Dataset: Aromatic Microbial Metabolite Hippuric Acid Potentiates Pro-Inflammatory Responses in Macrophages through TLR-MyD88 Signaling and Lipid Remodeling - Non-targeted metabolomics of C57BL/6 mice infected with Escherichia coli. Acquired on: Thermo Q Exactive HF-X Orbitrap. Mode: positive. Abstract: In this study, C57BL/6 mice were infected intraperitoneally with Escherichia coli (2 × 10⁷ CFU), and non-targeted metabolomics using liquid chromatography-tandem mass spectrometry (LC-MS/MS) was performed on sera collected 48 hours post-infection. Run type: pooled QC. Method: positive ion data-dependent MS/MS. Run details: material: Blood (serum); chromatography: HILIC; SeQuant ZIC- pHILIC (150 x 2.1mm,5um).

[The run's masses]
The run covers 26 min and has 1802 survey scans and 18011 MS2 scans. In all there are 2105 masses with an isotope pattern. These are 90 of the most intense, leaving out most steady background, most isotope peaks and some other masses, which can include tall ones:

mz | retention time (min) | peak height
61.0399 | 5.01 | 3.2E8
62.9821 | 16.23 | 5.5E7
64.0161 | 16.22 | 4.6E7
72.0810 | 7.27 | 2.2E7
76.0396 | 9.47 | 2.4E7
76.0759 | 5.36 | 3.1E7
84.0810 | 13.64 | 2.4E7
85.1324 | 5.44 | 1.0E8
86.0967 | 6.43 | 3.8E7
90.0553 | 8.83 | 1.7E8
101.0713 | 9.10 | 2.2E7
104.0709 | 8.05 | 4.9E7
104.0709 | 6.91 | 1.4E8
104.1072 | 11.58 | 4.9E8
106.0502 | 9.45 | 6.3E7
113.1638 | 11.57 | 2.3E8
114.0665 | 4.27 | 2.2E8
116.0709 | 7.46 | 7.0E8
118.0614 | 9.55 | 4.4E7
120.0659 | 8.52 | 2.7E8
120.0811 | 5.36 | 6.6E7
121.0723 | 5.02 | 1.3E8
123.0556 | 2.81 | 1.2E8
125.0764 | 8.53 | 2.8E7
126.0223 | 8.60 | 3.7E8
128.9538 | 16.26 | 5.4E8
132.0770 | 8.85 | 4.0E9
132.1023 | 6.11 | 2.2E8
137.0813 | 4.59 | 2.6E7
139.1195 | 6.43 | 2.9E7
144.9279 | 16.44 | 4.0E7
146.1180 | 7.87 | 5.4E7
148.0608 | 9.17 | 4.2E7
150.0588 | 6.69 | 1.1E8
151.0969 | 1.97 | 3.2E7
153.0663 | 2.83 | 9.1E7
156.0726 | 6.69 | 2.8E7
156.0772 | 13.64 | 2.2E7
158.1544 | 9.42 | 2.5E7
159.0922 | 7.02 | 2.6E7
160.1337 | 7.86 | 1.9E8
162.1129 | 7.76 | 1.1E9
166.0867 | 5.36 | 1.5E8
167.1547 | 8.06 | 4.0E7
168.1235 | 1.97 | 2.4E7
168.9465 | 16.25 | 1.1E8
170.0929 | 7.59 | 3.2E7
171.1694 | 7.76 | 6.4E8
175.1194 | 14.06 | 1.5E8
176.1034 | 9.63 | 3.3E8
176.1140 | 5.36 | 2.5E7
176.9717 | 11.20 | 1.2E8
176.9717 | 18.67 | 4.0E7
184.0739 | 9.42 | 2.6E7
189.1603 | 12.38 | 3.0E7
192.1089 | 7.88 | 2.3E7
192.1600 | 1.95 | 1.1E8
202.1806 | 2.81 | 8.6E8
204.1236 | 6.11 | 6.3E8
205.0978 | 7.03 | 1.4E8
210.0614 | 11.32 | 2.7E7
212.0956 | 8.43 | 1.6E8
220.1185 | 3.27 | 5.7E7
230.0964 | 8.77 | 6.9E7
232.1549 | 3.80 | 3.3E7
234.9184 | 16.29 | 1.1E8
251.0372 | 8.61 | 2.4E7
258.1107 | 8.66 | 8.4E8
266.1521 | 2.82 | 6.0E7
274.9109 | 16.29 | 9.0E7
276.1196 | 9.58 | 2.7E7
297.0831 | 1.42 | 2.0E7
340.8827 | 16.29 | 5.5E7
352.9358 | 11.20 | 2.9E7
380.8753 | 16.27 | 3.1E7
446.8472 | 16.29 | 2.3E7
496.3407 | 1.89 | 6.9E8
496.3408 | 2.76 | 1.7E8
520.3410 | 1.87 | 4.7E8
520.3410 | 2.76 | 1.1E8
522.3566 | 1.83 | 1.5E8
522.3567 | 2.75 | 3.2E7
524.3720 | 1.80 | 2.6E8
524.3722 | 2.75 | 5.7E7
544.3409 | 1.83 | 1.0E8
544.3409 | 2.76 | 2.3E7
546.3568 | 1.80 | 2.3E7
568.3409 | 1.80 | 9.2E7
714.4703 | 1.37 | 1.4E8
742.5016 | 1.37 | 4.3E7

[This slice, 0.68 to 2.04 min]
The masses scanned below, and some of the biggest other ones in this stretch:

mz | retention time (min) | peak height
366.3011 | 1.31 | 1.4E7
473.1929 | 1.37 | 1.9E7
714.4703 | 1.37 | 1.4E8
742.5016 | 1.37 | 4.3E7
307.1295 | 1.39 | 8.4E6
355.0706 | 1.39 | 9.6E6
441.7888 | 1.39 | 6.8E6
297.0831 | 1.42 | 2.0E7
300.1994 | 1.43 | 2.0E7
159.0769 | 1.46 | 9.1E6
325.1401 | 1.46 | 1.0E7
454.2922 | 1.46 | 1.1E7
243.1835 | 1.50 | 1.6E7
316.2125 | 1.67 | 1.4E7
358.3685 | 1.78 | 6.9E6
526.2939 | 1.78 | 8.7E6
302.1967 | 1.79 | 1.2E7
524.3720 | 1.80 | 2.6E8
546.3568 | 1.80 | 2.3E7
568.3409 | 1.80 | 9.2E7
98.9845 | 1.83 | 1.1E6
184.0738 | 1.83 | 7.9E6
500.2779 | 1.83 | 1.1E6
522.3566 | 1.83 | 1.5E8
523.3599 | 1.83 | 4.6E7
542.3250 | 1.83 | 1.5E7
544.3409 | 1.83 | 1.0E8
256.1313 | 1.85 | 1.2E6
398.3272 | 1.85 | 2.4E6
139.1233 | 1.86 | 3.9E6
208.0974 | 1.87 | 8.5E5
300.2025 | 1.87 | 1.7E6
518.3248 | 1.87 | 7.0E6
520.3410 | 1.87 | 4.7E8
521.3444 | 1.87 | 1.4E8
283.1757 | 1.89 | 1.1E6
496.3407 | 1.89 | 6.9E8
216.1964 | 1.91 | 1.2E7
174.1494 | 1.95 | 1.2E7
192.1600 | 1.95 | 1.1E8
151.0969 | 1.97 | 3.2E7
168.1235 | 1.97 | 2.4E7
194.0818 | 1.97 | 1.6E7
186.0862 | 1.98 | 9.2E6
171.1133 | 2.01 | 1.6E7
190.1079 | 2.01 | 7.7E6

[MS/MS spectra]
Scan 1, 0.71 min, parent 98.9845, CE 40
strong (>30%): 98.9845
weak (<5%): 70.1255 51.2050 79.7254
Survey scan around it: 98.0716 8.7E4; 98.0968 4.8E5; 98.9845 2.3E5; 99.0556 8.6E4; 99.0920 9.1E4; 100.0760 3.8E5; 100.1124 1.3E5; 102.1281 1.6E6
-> Best ion formula, uncertain: C2H4KO2+. May be an in-source fragment. The spectrum may be mixed.

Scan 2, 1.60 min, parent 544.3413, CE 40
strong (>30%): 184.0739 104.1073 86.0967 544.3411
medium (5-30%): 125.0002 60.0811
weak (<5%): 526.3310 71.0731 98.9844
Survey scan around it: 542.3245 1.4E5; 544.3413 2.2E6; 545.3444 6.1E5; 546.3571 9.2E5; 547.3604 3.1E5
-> lysophosphatidylcholine; LPC 20:4; C28H50NO7P; [M+H]+. The chain is known only by its carbons and double bonds.
Peak assignments:
- 60.0811: C3H10N+
- 86.0967: C5H12N+
- 104.1073: C5H14NO+
- 125.0002: C2H6O4P+
- 184.0739: C5H15NO4P+
- 526.3310: C28H49NO6P+
- 544.3411: C28H51NO7P+ (precursor)

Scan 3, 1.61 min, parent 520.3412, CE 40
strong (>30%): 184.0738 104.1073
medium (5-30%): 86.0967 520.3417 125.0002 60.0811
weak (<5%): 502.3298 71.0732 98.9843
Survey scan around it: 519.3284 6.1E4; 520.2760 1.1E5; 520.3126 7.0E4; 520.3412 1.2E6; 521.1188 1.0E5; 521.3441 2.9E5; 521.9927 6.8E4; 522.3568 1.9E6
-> Lipid: LPC 18:2 (C26H50NO7P, [M+H]+).
Peak assignments:
- 60.0811: C3H10N+
- 86.0967: C5H12N+
- 104.1073: C5H14NO+
- 125.0002: C2H6O4P+
- 184.0738: C5H15NO4P+
- 502.3298: C26H49NO6P+
- 520.3417: C26H51NO7P+ (precursor)

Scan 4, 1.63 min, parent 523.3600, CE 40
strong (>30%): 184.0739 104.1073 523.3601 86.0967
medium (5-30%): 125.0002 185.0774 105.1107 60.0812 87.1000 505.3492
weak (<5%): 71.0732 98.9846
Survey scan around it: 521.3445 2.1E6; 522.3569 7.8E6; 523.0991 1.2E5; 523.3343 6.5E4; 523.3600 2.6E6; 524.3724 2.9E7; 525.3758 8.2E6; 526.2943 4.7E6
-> The ion is C26H53NO7P+. Class: Glycerophospholipids. The selected precursor is its M+1 isotope peak.

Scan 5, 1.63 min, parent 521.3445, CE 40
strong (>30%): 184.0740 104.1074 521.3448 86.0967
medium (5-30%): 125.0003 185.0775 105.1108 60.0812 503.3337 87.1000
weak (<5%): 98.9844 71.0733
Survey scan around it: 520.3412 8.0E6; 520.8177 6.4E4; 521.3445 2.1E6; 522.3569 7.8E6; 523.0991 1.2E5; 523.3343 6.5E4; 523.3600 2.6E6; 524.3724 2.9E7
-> Likely formula C26H50NO7P ([M+H]+, ion C26H51NO7P+). Class: Glycerophospholipids. The selected precursor is its M+1 isotope peak.

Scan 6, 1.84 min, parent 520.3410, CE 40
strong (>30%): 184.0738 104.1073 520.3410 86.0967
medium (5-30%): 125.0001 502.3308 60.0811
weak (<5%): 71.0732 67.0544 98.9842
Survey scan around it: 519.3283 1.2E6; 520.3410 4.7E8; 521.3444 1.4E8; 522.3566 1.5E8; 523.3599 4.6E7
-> Fragments are those of a lysophosphatidylcholine. Mass fits LPC 18:2, C26H50NO7P, as [M+H]+. Double-bond position and branching are not determined.
Peak assignments:
- 60.0811: C3H10N+
- 86.0967: C5H12N+
- 104.1073: C5H14NO+
- 125.0001: C2H6O4P+
- 184.0738: C5H15NO4P+
- 502.3308: C26H49NO6P+
- 520.3410: C26H51NO7P+ (precursor)

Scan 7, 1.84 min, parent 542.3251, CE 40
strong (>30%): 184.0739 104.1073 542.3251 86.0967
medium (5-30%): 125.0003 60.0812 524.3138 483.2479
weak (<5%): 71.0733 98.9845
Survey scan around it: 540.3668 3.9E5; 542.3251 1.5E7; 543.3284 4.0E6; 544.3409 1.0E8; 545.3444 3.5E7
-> This mass peaks at the same time as that of scan 3, and the two masses fit one molecule, C26H50NO7P, as [M+H]+ there and [M+Na]+ here. Going by this scan only: Probably LPC 20:5, C28H48NO7P, as [M+H]+.
Peak assignments:
- 60.0812: C3H10N+
- 86.0967: C5H12N+
- 104.1073: C5H14NO+
- 125.0003: C2H6O4P+
- 184.0739: C5H15NO4P+
- 524.3138: C28H47NO6P+
- 542.3251: C28H49NO7P+ (precursor)

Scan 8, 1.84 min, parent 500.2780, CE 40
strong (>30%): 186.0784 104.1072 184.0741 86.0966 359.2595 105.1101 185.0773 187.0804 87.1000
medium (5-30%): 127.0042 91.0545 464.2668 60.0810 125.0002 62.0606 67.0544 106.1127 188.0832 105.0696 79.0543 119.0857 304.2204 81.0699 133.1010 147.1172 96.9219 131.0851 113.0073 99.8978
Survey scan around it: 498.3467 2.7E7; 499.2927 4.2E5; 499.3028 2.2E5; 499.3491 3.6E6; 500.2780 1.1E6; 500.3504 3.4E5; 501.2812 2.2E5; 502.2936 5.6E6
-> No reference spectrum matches. Formula: undetermined. Neutral losses: C2H8NO4P to 359.2595. Fragments with one fitting formula: 147.1172 C11H15+, 119.0857 C9H11+, 104.1072 C5H14NO+, 91.0545 C7H7+, 86.0966 C5H12N+, 81.0699 C6H9+, 79.0543 C6H7+, 67.0544 C5H7+, 62.0606 C2H8NO+, 60.0810 C3H10N+. Possible markers: 104.1072 (choline), 91.0545 (benzyl or tropylium).

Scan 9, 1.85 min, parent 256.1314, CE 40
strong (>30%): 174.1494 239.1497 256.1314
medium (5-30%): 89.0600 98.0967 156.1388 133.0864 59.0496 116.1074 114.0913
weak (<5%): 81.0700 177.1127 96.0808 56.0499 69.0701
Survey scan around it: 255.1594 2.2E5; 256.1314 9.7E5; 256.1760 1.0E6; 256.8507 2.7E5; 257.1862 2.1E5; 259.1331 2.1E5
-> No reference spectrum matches. Formula: undetermined. Fragments with one fitting formula: 174.1494 C9H20NO2+, 156.1388 C9H18NO+, 133.0864 C6H13O3+, 116.1074 C6H14NO+, 114.0913 C6H12NO+, 98.0967 C6H12N+, 89.0600 C4H9O2+, 59.0496 C3H7O+. Possible markers: 133.0864 (polyethylene glycol unit), 89.0600 (polyethylene glycol unit). The spectrum may be mixed.

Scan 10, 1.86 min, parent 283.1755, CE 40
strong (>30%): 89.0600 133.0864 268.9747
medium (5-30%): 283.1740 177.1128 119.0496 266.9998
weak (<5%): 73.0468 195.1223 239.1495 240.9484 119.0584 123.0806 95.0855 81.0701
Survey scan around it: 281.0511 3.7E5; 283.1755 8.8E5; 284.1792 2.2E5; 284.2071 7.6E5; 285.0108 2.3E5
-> Likely Hexaethylene glycol, OCCOCCOCCOCCOCCOCCO or a close isomer (C12H26O7, [M+H]+). Class: Organooxygen compounds.
Peak assignments:
- 89.0600: C4H9O2+
- 119.0496: C8H7O+
- 133.0864: C6H13O3+
- 177.1128: C8H17O4+
- 283.1740: C12H27O7+ (precursor)
Ranked candidates for C12H26O7 [M+H]+:
- Hexaethylene glycol, OCCOCCOCCOCCOCCOCCO: 45%
- not listed: 55%

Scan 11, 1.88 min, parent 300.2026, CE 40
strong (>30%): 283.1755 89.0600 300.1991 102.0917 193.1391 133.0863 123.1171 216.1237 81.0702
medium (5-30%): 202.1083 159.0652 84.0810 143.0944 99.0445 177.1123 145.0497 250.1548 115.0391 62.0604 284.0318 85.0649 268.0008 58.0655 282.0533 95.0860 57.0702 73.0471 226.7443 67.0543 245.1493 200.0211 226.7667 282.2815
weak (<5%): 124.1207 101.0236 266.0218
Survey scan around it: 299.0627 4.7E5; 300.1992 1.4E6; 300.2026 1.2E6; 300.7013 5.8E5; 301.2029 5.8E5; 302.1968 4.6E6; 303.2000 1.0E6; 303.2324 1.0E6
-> Elutes with scan 10, and the two masses fit one molecule, C12H26O7, as [M+H]+ there and [M+NH4]+ here. Going by this scan only: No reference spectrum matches. Formula: undetermined. Neutral losses: NH3 to 283.1755. Fragments with one fitting formula: 99.0445 C5H7O2+, 95.0860 C7H11+, 89.0600 C4H9O2+, 85.0649 C5H9O+, 84.0810 C5H10N+, 81.0702 C6H9+, 67.0543 C5H7+, 62.0604 C2H8NO+, 58.0655 C3H8N+, 57.0702 C4H9+. Possible markers: 89.0600 (polyethylene glycol unit), 84.0810 (lysine or pipecolate immonium). The spectrum may be mixed.

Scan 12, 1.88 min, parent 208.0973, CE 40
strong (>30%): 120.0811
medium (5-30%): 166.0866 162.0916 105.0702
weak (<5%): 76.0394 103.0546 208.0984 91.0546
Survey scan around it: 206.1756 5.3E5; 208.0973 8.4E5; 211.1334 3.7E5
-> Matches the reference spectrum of N-acetylphenylalanine. Formula C11H13NO3, ion [M+H]+, structure c1ccc(CC(NC(C)=O)C(=O)O)cc1. (Organic acids and derivatives / Carboxylic acids and derivatives).
Peak assignments:
- 103.0546: C8H7+
- 120.0811: C8H10N+ phenylalanine immonium
- 162.0916: C10H12NO+
- 166.0866: C9H12NO2+
- 208.0984: C11H14NO3+ (precursor)

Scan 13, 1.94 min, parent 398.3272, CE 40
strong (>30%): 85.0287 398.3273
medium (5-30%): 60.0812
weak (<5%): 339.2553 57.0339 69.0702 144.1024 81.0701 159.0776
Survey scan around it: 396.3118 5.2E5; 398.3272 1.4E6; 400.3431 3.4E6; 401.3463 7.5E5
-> The ion is C23H44NO4+. Class: Fatty Acyls.
Peak assignments:
- 60.0812: C3H10N+
- 85.0287: C4H5O2+
- 398.3273: C23H44NO4+ (precursor)

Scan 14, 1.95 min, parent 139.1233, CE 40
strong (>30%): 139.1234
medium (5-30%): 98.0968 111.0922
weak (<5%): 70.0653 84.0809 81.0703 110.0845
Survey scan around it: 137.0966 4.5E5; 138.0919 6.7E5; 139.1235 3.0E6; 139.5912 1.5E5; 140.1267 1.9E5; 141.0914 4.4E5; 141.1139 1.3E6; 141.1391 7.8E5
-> The ion is C8H15N2+.
Peak assignments:
- 70.0653: C4H8N+
- 81.0703: C6H9+
- 84.0809: C5H10N+
- 98.0968: C6H12N+
- 111.0922: C6H11N2+
- 139.1234: C8H15N2+ (precursor)

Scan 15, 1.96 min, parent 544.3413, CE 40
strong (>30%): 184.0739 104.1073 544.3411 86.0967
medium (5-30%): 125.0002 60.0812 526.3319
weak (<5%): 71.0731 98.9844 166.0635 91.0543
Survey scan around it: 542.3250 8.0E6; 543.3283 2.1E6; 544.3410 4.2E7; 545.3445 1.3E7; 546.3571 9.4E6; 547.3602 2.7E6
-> A weak lead: LPC 20:4, C28H50NO7P, [M+H]+.
Peak assignments:
- 60.0812: C3H10N+
- 86.0967: C5H12N+
- 104.1073: C5H14NO+
- 125.0002: C2H6O4P+
- 184.0739: C5H15NO4P+
- 526.3319: C28H49NO6P+
- 544.3411: C28H51NO7P+ (precursor)

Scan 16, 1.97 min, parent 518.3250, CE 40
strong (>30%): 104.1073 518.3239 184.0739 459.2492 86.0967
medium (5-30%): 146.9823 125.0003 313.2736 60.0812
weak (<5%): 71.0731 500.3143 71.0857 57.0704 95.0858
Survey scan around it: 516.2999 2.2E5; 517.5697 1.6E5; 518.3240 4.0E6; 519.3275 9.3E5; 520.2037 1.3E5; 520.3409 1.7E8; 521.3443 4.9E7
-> [M+Na]+ of C24H50NO7P. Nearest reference: LPC 16:0; the fit is partial. Branching and the place of the chain on the backbone are not determined. Belongs to lysophosphatidylcholine.
Peak assignments:
- 57.0704: C4H9+
- 60.0812: C3H10N+
- 71.0857: C5H11+
- 86.0967: C5H12N+
- 95.0858: C7H11+
- 104.1073: C5H14NO+
- 146.9823: C2H5NaO4P+
- 313.2736: C19H37O3+
- 459.2492: C21H41NaO7P+
- 518.3239: C24H50NNaO7P+ (precursor)

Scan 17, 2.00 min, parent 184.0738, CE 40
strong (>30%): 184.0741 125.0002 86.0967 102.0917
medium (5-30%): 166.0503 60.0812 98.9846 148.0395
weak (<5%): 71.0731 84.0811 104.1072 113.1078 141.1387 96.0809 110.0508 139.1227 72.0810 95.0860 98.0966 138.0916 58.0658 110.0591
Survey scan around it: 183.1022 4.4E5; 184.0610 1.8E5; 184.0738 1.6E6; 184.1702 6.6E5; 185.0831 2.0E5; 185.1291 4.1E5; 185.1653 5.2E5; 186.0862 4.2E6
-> This mass peaks at the same time as that of scan 2, whose fragments include this mass, so it may be a piece formed before the scan. Without that clue: The ion is C5H15NO4P+. May be an in-source fragment.
Peak assignments:
- 60.0812: C3H10N+
- 84.0811: C5H10N+
- 86.0967: C5H12N+
- 98.9846: H4O4P+
- 102.0917: C5H12NO+
- 104.1072: C5H14NO+
- 125.0002: C2H6O4P+
- 184.0741: C5H15NO4P+ (precursor)

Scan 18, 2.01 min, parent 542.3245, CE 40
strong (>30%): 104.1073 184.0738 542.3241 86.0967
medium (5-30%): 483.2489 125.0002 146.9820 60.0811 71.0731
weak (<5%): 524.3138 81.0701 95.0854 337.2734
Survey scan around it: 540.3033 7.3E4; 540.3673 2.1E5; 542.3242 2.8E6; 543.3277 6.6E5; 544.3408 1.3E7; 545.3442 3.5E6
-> This mass peaks at the same time as that of scan 3, and the two masses fit one molecule, C26H50NO7P, as [M+H]+ there and [M+Na]+ here. Without that clue: Probably LPC 20:5, C28H48NO7P, as [M+H]+.
Peak assignments:
- 60.0811: C3H10N+
- 86.0967: C5H12N+
- 104.1073: C5H14NO+
- 125.0002: C2H6O4P+
- 184.0738: C5H15NO4P+
- 524.3138: C28H47NO6P+
- 542.3241: C28H49NO7P+ (precursor)

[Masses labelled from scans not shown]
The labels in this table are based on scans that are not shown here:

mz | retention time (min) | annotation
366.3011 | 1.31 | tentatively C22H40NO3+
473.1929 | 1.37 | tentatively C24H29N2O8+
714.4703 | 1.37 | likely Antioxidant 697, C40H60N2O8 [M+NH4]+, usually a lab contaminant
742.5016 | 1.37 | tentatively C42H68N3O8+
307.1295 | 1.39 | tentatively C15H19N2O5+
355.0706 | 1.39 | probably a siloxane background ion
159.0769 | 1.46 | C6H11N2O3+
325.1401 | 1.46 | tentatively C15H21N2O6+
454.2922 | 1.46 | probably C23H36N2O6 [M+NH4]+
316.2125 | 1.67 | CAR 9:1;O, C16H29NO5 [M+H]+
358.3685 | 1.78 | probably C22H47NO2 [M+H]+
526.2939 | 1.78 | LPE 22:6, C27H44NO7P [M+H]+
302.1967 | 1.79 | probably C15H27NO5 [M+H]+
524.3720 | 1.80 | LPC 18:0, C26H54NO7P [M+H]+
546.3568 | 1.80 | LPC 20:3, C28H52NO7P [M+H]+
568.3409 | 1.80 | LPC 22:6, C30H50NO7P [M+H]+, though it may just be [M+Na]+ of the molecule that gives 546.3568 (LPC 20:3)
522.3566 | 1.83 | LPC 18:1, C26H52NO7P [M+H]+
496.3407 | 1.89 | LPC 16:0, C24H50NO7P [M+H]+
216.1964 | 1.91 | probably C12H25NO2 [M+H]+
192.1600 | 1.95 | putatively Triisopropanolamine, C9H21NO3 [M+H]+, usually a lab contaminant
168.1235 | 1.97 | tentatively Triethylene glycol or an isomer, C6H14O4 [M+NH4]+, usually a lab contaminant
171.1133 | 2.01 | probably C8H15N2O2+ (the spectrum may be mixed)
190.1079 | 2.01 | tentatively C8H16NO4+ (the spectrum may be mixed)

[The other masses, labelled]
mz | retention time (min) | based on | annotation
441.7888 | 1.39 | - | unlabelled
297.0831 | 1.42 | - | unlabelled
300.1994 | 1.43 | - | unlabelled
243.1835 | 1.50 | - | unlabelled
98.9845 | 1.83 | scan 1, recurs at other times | tentatively C2H4KO2+ (the spectrum may be mixed) (perhaps background, or a peak's tail)
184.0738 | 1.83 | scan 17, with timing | C5H15NO4P+, probably an in-source fragment of the molecule that gives 520.3410 (LPC 18:2)
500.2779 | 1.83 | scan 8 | unlabelled
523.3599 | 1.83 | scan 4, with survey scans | probably an isotope peak of 522.3566
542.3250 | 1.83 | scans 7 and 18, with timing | likely LPC 20:5, C28H48NO7P [M+H]+, though it may just be [M+Na]+ of the molecule that gives 520.3410 (LPC 18:2)
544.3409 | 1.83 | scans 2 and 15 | LPC 20:4, C28H50NO7P [M+H]+
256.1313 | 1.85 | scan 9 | unlabelled
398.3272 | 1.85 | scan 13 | C23H44NO4+
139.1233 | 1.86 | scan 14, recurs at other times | C8H15N2+ (perhaps background, or a peak's tail)
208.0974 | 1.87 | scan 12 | putatively N-acetylphenylalanine, C11H13NO3 [M+H]+
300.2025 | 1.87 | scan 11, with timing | probably [M+NH4]+ of the molecule that gives 283.1757 (likely Hexaethylene glycol or an isomer), usually a lab contaminant
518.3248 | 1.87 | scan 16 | tentatively LPC 16:0 or an isomer, C24H50NO7P [M+Na]+
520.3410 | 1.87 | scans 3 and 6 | LPC 18:2, C26H50NO7P [M+H]+
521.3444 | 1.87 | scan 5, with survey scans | probably an isotope peak of 520.3410
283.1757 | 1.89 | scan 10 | likely Hexaethylene glycol or an isomer, C12H26O7 [M+H]+, usually a lab contaminant
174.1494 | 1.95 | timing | probably [M+H-H2O]+ of the molecule that gives 192.1600 (putatively Triisopropanolamine), usually a lab contaminant
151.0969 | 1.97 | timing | probably [M+H]+ of the molecule that gives 168.1235 (tentatively Triethylene glycol or an isomer), usually a lab contaminant
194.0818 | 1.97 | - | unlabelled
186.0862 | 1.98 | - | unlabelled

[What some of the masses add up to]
- At 1.87 min, 2 masses probably come from one molecule, LPC 18:2 (C26H50NO7P): 520.3410 [M+H]+ and 184.0738 fragment.
- At 1.89 min, 2 masses probably come from one molecule, likely Hexaethylene glycol or an isomer (C12H26O7), usually a lab contaminant: 283.1757 [M+H]+ and 300.2025 [M+NH4]+.
- At 1.95 min, 2 masses probably come from one molecule, putatively Triisopropanolamine (C9H21NO3), usually a lab contaminant: 192.1600 [M+H]+ and 174.1494 [M+H-H2O]+.
- At 1.97 min, 2 masses probably come from one molecule, tentatively Triethylene glycol or an isomer (C6H14O4), usually a lab contaminant: 168.1235 [M+NH4]+ and 151.0969 [M+H]+.